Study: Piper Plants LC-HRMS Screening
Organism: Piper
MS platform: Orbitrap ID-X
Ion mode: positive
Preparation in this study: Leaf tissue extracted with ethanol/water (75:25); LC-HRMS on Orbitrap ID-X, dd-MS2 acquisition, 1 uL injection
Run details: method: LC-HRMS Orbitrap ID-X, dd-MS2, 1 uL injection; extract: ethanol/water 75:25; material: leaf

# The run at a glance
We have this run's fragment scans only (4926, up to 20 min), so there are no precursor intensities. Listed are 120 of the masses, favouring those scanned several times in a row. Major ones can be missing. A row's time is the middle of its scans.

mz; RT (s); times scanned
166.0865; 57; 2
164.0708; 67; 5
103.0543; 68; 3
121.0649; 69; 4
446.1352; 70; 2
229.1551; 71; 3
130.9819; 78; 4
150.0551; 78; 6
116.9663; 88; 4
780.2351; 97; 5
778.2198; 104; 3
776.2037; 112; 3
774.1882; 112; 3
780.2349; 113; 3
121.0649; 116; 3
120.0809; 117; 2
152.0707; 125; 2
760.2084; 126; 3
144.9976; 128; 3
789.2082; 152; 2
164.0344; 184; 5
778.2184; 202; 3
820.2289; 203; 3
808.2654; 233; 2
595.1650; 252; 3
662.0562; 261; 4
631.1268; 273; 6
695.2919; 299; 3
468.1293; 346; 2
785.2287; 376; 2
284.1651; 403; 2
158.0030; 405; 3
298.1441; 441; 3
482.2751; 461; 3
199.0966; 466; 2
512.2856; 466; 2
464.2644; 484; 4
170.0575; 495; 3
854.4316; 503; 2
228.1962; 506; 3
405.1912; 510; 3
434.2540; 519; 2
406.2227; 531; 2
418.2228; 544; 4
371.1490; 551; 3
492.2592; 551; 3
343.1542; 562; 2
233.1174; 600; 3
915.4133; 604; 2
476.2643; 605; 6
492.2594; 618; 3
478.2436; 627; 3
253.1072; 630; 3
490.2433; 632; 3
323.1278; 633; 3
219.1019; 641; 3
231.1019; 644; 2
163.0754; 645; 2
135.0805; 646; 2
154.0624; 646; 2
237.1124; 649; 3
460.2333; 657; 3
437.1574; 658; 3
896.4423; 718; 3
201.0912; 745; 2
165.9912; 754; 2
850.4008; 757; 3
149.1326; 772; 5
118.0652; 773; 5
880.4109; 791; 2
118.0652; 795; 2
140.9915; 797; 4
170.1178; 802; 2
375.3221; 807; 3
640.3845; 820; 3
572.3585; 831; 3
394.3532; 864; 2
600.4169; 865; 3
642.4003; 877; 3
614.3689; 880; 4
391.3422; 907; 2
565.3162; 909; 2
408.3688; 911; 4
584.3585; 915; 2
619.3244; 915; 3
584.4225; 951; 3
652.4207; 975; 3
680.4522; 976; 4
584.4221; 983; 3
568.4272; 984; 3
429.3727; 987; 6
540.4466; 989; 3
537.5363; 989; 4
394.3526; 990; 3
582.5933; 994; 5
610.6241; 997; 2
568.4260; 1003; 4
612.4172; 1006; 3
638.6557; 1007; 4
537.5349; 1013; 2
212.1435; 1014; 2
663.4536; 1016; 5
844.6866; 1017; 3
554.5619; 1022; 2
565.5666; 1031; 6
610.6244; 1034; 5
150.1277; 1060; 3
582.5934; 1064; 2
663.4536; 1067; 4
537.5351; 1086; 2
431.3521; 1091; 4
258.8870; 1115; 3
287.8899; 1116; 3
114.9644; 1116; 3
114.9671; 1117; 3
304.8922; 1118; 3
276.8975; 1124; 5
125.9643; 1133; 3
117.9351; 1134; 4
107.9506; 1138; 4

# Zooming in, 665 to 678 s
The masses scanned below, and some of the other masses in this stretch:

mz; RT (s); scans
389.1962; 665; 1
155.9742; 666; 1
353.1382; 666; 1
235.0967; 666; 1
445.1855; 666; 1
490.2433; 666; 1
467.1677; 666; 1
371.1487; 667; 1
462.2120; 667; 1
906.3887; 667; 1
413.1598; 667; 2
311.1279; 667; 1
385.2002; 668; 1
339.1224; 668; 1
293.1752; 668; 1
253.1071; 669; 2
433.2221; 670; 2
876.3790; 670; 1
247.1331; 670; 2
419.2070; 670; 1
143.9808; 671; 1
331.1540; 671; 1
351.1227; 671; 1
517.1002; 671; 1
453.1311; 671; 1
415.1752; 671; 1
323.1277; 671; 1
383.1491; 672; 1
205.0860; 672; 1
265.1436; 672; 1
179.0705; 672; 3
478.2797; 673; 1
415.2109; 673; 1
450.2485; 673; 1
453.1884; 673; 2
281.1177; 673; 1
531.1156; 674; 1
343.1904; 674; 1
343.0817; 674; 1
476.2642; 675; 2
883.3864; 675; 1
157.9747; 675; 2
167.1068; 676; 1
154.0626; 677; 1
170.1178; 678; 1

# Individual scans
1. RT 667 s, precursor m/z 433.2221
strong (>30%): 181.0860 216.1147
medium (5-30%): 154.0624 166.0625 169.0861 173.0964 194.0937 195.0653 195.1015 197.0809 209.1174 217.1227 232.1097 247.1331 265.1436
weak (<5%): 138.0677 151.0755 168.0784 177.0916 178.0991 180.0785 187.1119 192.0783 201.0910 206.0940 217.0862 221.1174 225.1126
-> Putatively 3,4-dimethyl-2,5-bis(3,4,5-trimethoxyphenyl)oxolane (C24H32O7, [M+H]+): COc1cc(C2OC(c3cc(OC)c(OC)c(OC)c3)C(C)C2C)cc(OC)c1OC.
Peak assignments:
151.0755 C9H11O2+
169.0861 C9H13O3+
173.0964 C12H13O+
177.0916 C11H13O2+
181.0860 C10H13O3+
187.1119 C13H15O+
195.0653 C10H11O4+
195.1015 C11H15O3+
197.0809 C10H13O4+
201.0910 C13H13O2+
209.1174 C12H17O3+
216.1147 C14H16O2+•
217.0862 C13H13O3+
217.1227 C14H17O2+
221.1174 C13H17O3+
225.1126 C12H17O4+
232.1097 C14H16O3+•
247.1331 C15H19O3+
265.1436 C15H21O4+

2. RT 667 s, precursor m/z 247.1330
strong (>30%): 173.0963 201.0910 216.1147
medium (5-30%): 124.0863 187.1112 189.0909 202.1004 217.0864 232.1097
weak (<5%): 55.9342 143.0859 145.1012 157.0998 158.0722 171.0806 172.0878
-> Composition C15H19O3+; not identified further. Estimated probability 1.00.
Peak assignments:
145.1012 C11H13+
171.0806 C12H11O+ loss of C3H8O2
173.0963 C12H13O+ loss of C3H6O2
187.1112 C13H15O+ loss of C2H4O2
189.0909 C12H13O2+ loss of C3H6O
201.0910 C13H13O2+ loss of C2H6O
216.1147 C14H16O2+•
217.0864 C13H13O3+ loss of C2H6
232.1097 C14H16O3+•

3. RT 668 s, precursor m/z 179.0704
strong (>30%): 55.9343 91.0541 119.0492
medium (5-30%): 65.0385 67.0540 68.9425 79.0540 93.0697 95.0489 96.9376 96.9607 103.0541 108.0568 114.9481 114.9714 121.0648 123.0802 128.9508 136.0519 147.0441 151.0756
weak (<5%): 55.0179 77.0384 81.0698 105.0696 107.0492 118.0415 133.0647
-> Composition C10H11O3+; not identified further. Possibly formed in the source. Estimated probability 1.00.
Peak assignments:
65.0385 C5H5+
67.0540 C5H7+
79.0540 C6H7+
81.0698 C6H9+ loss of C4H2O3
91.0541 C7H7+ loss of C3H4O3
93.0697 C7H9+ loss of C3H2O3
95.0489 C6H7O+ loss of C4H4O2
103.0541 C8H7+ loss of C2H4O3
119.0492 C8H7O+ loss of C2H4O2
121.0648 C8H9O+ loss of C2H2O2
123.0802 C8H11O+ loss of C2O2
133.0647 C9H9O+ loss of CH2O2
147.0441 C9H7O2+ loss of CH4O
151.0756 C9H11O2+ loss of CO

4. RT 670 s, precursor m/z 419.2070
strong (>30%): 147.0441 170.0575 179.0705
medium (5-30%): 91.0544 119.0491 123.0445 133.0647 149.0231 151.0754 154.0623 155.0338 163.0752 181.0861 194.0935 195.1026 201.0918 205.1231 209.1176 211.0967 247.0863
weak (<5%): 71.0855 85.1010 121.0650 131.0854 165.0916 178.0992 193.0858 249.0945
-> Ion C23H31O7+, likely [M+H]+ of C23H30O7; structure open. Estimated probability 0.80.
Peak assignments:
71.0855 C5H11+
85.1010 C6H13+
91.0544 C7H7+
119.0491 C8H7O+
121.0650 C8H9O+
123.0445 C7H7O2+
131.0854 C10H11+
133.0647 C9H9O+
147.0441 C9H7O2+
149.0231 C8H5O3+
151.0754 C9H11O2+
154.0623 C8H10O3+•
155.0338 C7H7O4+
163.0752 C10H11O2+
165.0916 C10H13O2+
170.0575 C8H10O4+•
179.0705 C10H11O3+
181.0861 C10H13O3+
193.0858 C11H13O3+
194.0935 C11H14O3+•
201.0918 C13H13O2+
205.1231 C13H17O2+
209.1176 C12H17O3+
211.0967 C11H15O4+

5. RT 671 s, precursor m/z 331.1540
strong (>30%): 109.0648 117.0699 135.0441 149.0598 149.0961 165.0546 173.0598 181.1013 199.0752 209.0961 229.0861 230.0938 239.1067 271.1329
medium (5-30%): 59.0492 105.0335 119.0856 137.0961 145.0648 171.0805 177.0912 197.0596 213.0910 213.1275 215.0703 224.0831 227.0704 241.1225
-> Ion C19H23O5+, likely [M+H]+ of C19H22O5; structure open. Estimated probability 0.93.
Peak assignments:
59.0492 C3H7O+
105.0335 C7H5O+
109.0648 C7H9O+
117.0699 C9H9+
119.0856 C9H11+
135.0441 C8H7O2+
137.0961 C9H13O+
145.0648 C10H9O+
149.0598 C9H9O2+
149.0961 C10H13O+
165.0546 C9H9O3+
171.0805 C12H11O+
173.0598 C11H9O2+
177.0912 C11H13O2+
181.1013 C14H13+
197.0596 C13H9O2+
199.0752 C13H11O2+
209.0961 C15H13O+
213.0910 C14H13O2+
213.1275 C15H17O+
215.0703 C13H11O3+
224.0831 C15H12O2+•
227.0704 C14H11O3+
229.0861 C14H13O3+
230.0938 C14H14O3+•
239.1067 C16H15O2+ loss of C3H8O3
241.1225 C16H17O2+ loss of C3H6O3
271.1329 C17H19O3+ loss of C2H4O2

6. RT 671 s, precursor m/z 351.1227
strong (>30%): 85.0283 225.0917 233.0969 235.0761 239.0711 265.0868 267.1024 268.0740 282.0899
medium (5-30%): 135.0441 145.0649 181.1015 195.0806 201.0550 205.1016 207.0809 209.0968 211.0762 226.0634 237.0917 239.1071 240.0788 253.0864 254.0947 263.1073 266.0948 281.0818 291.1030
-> Composition C21H19O5+; not identified further. Estimated probability 0.91.
Peak assignments:
85.0283 C4H5O2+
135.0441 C8H7O2+
145.0649 C10H9O+
181.1015 C14H13+
195.0806 C14H11O+
201.0550 C12H9O3+
205.1016 C16H13+
207.0809 C15H11O+
209.0968 C15H13O+
211.0762 C14H11O2+
225.0917 C15H13O2+
235.0761 C16H11O2+
237.0917 C16H13O2+
239.1071 C16H15O2+
240.0788 C15H12O3+•
253.0864 C16H13O3+ loss of C5H6O2
263.1073 C18H15O2+ loss of C3H4O3

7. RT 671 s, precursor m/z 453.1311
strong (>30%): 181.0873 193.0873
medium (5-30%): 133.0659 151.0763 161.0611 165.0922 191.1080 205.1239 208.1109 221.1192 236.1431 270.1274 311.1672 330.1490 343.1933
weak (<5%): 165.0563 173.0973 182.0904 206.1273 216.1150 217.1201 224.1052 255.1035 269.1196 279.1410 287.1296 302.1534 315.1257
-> Tentative composition C23H26KO7+. This ion alone may not settle the call.

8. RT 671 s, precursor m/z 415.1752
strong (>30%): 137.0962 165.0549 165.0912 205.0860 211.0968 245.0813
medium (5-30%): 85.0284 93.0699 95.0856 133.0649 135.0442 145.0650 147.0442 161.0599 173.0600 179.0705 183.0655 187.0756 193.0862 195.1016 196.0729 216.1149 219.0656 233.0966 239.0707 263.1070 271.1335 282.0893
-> Tentative composition C23H27O7+. Estimated probability 0.80.
Peak assignments:
85.0284 C4H5O2+
93.0699 C7H9+
95.0856 C7H11+
133.0649 C9H9O+
135.0442 C8H7O2+
137.0962 C9H13O+
145.0650 C10H9O+
147.0442 C9H7O2+
161.0599 C10H9O2+
165.0549 C9H9O3+
165.0912 C10H13O2+
173.0600 C11H9O2+
179.0705 C10H11O3+
183.0655 C9H11O4+
187.0756 C12H11O2+
193.0862 C11H13O3+
195.1016 C11H15O3+
196.0729 C10H12O4+•
205.0860 C12H13O3+
211.0968 C11H15O4+
216.1149 C14H16O2+•
219.0656 C12H11O4+
233.0966 C17H13O+
239.0707 C15H11O3+
245.0813 C14H13O4+
263.1070 C18H15O2+
271.1335 C17H19O3+
282.0893 C17H14O4+•

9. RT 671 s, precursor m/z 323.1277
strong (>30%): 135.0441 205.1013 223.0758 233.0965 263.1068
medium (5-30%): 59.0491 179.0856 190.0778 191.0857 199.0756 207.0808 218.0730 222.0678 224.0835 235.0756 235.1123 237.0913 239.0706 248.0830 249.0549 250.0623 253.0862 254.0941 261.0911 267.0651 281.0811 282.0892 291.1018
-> Composition C20H19O4+; not identified further. Estimated probability 1.00.
Peak assignments:
59.0491 C3H7O+
135.0441 C8H7O2+
179.0856 C14H11+
190.0778 C15H10+•
191.0857 C15H11+
199.0756 C13H11O2+
205.1013 C16H13+
207.0808 C15H11O+
218.0730 C16H10O+•
222.0678 C15H10O2+•
223.0758 C15H11O2+
224.0835 C15H12O2+•
233.0965 C17H13O+ loss of C3H6O3
235.0756 C16H11O2+ loss of C4H8O2
235.1123 C17H15O+ loss of C3H4O3
237.0913 C16H13O2+ loss of C4H6O2
239.0706 C15H11O3+ loss of C5H8O
248.0830 C17H12O2+•
249.0549 C16H9O3+ loss of C4H10O
250.0623 C16H10O3+•
253.0862 C16H13O3+ loss of C4H6O
254.0941 C16H14O3+•
261.0911 C18H13O2+ loss of C2H6O2
263.1068 C18H15O2+ loss of C2H4O2
267.0651 C16H11O4+ loss of C4H8
281.0811 C17H13O4+ loss of C3H6
282.0892 C17H14O4+•
291.1018 C19H15O3+ loss of CH4O

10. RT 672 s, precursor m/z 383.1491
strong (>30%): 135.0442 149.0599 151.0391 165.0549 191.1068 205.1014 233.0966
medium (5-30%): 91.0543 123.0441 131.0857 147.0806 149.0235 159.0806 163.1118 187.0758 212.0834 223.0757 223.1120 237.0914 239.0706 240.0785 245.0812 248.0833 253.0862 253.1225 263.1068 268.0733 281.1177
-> Tentative composition C22H23O6+. Estimated probability 0.83.
Peak assignments:
91.0543 C7H7+
123.0441 C7H7O2+
131.0857 C10H11+
135.0442 C8H7O2+
147.0806 C10H11O+
149.0235 C8H5O3+
149.0599 C9H9O2+
151.0391 C8H7O3+
159.0806 C11H11O+
163.1118 C11H15O+
165.0549 C9H9O3+
187.0758 C12H11O2+
191.1068 C12H15O2+
205.1014 C16H13+
212.0834 C14H12O2+•
223.0757 C15H11O2+
223.1120 C16H15O+
233.0966 C17H13O+
237.0914 C16H13O2+
239.0706 C15H11O3+
240.0785 C15H12O3+•
245.0812 C14H13O4+
248.0833 C17H12O2+•
253.0862 C16H13O3+
253.1225 C17H17O2+
263.1068 C18H15O2+
268.0733 C16H12O4+•
281.1177 C18H17O3+

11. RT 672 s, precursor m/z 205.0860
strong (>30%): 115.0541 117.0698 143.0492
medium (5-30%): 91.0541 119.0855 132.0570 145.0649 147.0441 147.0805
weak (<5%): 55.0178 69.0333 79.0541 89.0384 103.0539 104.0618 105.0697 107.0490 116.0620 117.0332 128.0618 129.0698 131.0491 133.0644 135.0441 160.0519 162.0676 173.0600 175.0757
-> Composition C12H13O3+; not identified further. Estimated probability 1.00.
Peak assignments:
91.0541 C7H7+
115.0541 C9H7+ loss of C3H6O3
117.0698 C9H9+ loss of C3H4O3
119.0855 C9H11+ loss of C3H2O3
143.0492 C10H7O+ loss of C2H6O2
145.0649 C10H9O+ loss of C2H4O2
147.0441 C9H7O2+ loss of C3H6O
147.0805 C10H11O+ loss of C2H2O2

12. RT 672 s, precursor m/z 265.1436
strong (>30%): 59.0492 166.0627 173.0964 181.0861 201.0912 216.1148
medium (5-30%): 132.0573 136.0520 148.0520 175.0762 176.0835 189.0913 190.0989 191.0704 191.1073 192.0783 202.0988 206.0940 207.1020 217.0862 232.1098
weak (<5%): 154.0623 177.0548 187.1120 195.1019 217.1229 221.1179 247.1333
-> Composition C15H21O4+; not identified further. Estimated probability 0.99.
Peak assignments:
59.0492 C3H7O+
166.0627 C9H10O3+•
173.0964 C12H13O+ loss of C3H8O3
175.0762 C11H11O2+ loss of C4H10O2
176.0835 C11H12O2+•
177.0548 C10H9O3+ loss of C5H12O
181.0861 C10H13O3+ loss of C5H8O
187.1120 C13H15O+ loss of C2H6O3
189.0913 C12H13O2+ loss of C3H8O2
190.0989 C12H14O2+•
191.0704 C11H11O3+ loss of C4H10O
191.1073 C12H15O2+ loss of C3H6O2
192.0783 C11H12O3+•
195.1019 C11H15O3+ loss of C4H6O
201.0912 C13H13O2+
206.0940 C12H14O3+•
207.1020 C12H15O3+ loss of C3H6O
216.1148 C14H16O2+•
217.0862 C13H13O3+
221.1179 C13H17O3+ loss of C2H4O
232.1098 C14H16O3+•

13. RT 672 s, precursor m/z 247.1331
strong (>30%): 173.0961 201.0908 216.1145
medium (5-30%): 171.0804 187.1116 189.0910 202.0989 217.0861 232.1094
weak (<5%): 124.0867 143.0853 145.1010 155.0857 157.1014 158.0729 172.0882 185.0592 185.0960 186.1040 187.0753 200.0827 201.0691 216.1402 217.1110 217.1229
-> Composition C15H19O3+; not identified further. Estimated probability 1.00. Class: Naphthalenes.
Peak assignments:
145.1010 C11H13+
171.0804 C12H11O+ loss of C3H8O2
173.0961 C12H13O+ loss of C3H6O2
187.1116 C13H15O+ loss of C2H4O2
189.0910 C12H13O2+ loss of C3H6O
201.0908 C13H13O2+ loss of C2H6O
216.1145 C14H16O2+•
217.0861 C13H13O3+ loss of C2H6
232.1094 C14H16O3+•

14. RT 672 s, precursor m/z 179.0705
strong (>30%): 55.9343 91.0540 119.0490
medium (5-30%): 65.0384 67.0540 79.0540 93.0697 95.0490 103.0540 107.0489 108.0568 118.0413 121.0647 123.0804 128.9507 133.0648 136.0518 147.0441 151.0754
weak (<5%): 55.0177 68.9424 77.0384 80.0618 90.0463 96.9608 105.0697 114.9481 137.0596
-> Composition C10H11O3+; not identified further. Possibly formed in the source. Estimated probability 1.00.
Peak assignments:
65.0384 C5H5+
67.0540 C5H7+
77.0384 C6H5+
79.0540 C6H7+
91.0540 C7H7+ loss of C3H4O3
93.0697 C7H9+ loss of C3H2O3
95.0490 C6H7O+ loss of C4H4O2
103.0540 C8H7+ loss of C2H4O3
107.0489 C7H7O+ loss of C3H4O2
119.0490 C8H7O+ loss of C2H4O2
121.0647 C8H9O+ loss of C2H2O2
123.0804 C8H11O+ loss of C2O2
133.0648 C9H9O+ loss of CH2O2
137.0596 C8H9O2+ loss of C2H2O
147.0441 C9H7O2+ loss of CH4O
151.0754 C9H11O2+ loss of CO

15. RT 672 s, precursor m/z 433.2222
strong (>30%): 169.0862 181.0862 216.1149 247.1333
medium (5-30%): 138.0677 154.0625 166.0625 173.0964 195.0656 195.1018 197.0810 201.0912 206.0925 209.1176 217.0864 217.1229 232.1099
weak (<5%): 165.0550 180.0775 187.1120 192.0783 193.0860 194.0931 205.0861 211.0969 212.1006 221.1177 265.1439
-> C24H32O7, seen as [M+H]+. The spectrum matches 3,4-dimethyl-2,5-bis(3,4,5-trimethoxyphenyl)oxolane, CC1C(c2cc(OC)c(OC)c(OC)c2)OC(c2cc(OC)c(OC)c(OC)c2)C1C (MSI level 2).
Peak assignments:
154.0625 C8H10O3+•
169.0862 C9H13O3+
173.0964 C12H13O+
181.0862 C10H13O3+
187.1120 C13H15O+
193.0860 C11H13O3+
195.0656 C10H11O4+
195.1018 C11H15O3+
197.0810 C10H13O4+
209.1176 C12H17O3+
216.1149 C14H16O2+•
217.0864 C13H13O3+
217.1229 C14H17O2+
221.1177 C13H17O3+
232.1099 C14H16O3+•
247.1333 C15H19O3+
265.1439 C15H21O4+

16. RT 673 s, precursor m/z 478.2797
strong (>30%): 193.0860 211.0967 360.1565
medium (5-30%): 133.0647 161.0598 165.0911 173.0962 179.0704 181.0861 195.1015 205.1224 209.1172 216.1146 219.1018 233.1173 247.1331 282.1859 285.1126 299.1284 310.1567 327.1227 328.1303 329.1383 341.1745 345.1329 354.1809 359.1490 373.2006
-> Tentative composition C26H40NO7+. Estimated probability 0.72.
Peak assignments:
133.0647 C9H9O+
161.0598 C10H9O2+
165.0911 C10H13O2+
173.0962 C12H13O+
179.0704 C10H11O3+
181.0861 C10H13O3+
193.0860 C11H13O3+
195.1015 C11H15O3+
205.1224 C13H17O2+
209.1172 C12H17O3+
211.0967 C11H15O4+
216.1146 C14H16O2+•
219.1018 C13H15O3+
233.1173 C14H17O3+
247.1331 C15H19O3+
282.1859 C19H24NO+
360.1565 C20H24O6+•
373.2006 C22H29O5+

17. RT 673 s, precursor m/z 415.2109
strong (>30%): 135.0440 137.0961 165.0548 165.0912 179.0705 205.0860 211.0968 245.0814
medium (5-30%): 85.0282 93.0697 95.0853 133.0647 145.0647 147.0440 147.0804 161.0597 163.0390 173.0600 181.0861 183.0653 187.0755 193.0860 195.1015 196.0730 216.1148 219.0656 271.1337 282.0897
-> Tentatively 3,4-dimethyl-2,5-bis(3,4,5-trimethoxyphenyl)oxolane, COc1cc(C2OC(c3cc(OC)c(OC)c(OC)c3)C(C)C2C)cc(OC)c1OC (C24H32O7, [M+H-H2O]+). This scan alone may not settle the call. Estimated probability 0.62.
Peak assignments:
85.0282 C4H5O2+
93.0697 C7H9+
95.0853 C7H11+
133.0647 C9H9O+
135.0440 C8H7O2+
137.0961 C9H13O+
145.0647 C10H9O+
147.0440 C9H7O2+
147.0804 C10H11O+
161.0597 C10H9O2+
163.0390 C9H7O3+
165.0548 C9H9O3+
165.0912 C10H13O2+
173.0600 C11H9O2+
179.0705 C10H11O3+
181.0861 C10H13O3+
183.0653 C9H11O4+
187.0755 C12H11O2+
193.0860 C11H13O3+
195.1015 C11H15O3+
196.0730 C10H12O4+•
205.0860 C12H13O3+
211.0968 C11H15O4+
216.1148 C14H16O2+•
219.0656 C12H11O4+
245.0814 C14H13O4+
Ranked candidates:
3,4-dimethyl-2,5-bis(3,4,5-trimethoxyphenyl)oxolane, COc1cc(C2OC(c3cc(OC)c(OC)c(OC)c3)C(C)C2C)cc(OC)c1OC as [M+H-H2O]+ 62%
Magnoshinin, COc1cc(OC)c(C2c3c(c(OC)cc(OC)c3OC)C=C(C)C2C)cc1OC as [M+H]+ 3%
not listed 35%

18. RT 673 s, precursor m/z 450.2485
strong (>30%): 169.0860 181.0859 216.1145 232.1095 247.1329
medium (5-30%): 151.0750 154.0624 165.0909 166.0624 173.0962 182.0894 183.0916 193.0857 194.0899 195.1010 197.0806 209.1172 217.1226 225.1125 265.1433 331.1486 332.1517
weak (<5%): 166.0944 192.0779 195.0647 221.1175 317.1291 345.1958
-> Neutral formula C24H32O7 ([M+NH4]+); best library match 3,4-dimethyl-2,5-bis(3,4,5-trimethoxyphenyl)oxolane, SMILES COc1cc(C2OC(c3cc(OC)c(OC)c(OC)c3)C(C)C2C)cc(OC)c1OC.
Peak assignments:
151.0750 C9H11O2+
169.0860 C9H13O3+
173.0962 C12H13O+
181.0859 C10H13O3+
193.0857 C11H13O3+
195.0647 C10H11O4+
195.1010 C11H15O3+
197.0806 C10H13O4+
209.1172 C12H17O3+
216.1145 C14H16O2+•
217.1226 C14H17O2+
221.1175 C13H17O3+
225.1125 C12H17O4+
232.1095 C14H16O3+•
247.1329 C15H19O3+
265.1433 C15H21O4+

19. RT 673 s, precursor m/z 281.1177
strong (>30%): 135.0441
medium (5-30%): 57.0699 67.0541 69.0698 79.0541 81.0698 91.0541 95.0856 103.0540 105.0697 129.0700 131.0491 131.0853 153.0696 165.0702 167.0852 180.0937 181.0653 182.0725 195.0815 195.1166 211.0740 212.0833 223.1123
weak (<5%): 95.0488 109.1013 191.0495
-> Tentative composition C18H17O3+. Estimated probability 0.83.
Peak assignments:
57.0699 C4H9+
67.0541 C5H7+
69.0698 C5H9+
79.0541 C6H7+
81.0698 C6H9+
91.0541 C7H7+
95.0488 C6H7O+
95.0856 C7H11+
103.0540 C8H7+
105.0697 C8H9+
129.0700 C10H9+
131.0491 C9H7O+
131.0853 C10H11+
135.0441 C8H7O2+
153.0696 C12H9+
165.0702 C13H9+
167.0852 C13H11+
181.0653 C13H9O+
195.1166 C15H15+ loss of C3H2O3
212.0833 C14H12O2+•
223.1123 C16H15O+ loss of C2H2O2

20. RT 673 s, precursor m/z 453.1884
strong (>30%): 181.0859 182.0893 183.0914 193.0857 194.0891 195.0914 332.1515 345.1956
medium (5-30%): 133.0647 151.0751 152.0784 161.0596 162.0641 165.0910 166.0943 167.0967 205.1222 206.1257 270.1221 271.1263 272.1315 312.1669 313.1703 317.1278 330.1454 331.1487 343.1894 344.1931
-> Composition C24H30NaO7+; not identified further. This ion alone may not settle the call. Some main peaks are unassigned, so the spectrum may be mixed.

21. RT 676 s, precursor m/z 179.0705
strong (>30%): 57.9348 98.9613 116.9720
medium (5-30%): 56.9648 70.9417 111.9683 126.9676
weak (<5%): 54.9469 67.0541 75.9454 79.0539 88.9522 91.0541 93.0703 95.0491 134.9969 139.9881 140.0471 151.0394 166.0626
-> Composition C10H11O3+; not identified further. This scan alone may not settle the call. Some main peaks are unassigned, so the spectrum may be mixed.

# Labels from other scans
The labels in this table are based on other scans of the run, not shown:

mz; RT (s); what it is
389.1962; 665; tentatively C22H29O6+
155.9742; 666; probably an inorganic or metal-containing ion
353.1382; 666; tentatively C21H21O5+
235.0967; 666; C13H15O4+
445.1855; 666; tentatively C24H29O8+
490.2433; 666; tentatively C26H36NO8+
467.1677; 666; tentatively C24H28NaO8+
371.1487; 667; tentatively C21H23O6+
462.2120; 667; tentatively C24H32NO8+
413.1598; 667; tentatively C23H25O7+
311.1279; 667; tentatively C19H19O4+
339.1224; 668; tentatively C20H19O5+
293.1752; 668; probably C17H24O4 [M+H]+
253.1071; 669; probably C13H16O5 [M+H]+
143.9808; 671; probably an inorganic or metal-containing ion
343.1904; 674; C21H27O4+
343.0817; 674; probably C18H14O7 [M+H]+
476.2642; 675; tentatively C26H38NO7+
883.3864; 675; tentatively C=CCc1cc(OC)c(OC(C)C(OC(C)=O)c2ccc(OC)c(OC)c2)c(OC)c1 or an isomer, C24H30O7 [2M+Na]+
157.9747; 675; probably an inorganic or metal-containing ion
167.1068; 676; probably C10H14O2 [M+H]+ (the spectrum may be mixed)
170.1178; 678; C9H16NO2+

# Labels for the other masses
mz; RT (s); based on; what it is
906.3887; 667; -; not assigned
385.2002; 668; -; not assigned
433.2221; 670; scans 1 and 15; putatively 3,4-dimethyl-2,5-bis(3,4,5-trimethoxyphenyl)oxolane, C24H32O7 [M+H]+
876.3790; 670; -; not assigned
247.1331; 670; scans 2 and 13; C15H19O3+
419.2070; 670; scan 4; probably C23H30O7 [M+H]+
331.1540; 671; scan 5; probably C19H22O5 [M+H]+
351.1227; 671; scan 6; C21H19O5+
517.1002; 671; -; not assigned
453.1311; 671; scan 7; tentatively C23H26KO7+
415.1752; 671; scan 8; tentatively C23H27O7+
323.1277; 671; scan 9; C20H19O4+
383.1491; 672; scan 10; tentatively C22H23O6+
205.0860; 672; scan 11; C12H13O3+
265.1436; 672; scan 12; C15H21O4+
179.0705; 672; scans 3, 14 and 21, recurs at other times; C10H11O3+ (perhaps background, or a peak's tail)
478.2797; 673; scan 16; tentatively C26H40NO7+
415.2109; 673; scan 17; tentatively 3,4-dimethyl-2,5-bis(3,4,5-trimethoxyphenyl)oxolane, C24H32O7 [M+H-H2O]+
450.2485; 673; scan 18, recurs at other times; putatively 3,4-dimethyl-2,5-bis(3,4,5-trimethoxyphenyl)oxolane, C24H32O7 [M+NH4]+ (perhaps background, or a peak's tail)
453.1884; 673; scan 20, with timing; probably [M+Na]+ of the molecule that gives 883.3864 (C24H30O7)
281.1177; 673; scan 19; tentatively C18H17O3+
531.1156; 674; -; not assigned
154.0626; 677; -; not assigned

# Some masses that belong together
- At 675 s, 2 masses probably come from one molecule, tentatively C=CCc1cc(OC)c(OC(C)C(OC(C)=O)c2ccc(OC)c(OC)c2)c(OC)c1 or an isomer (C24H30O7): 883.3864 [2M+Na]+ and 453.1884 [M+Na]+.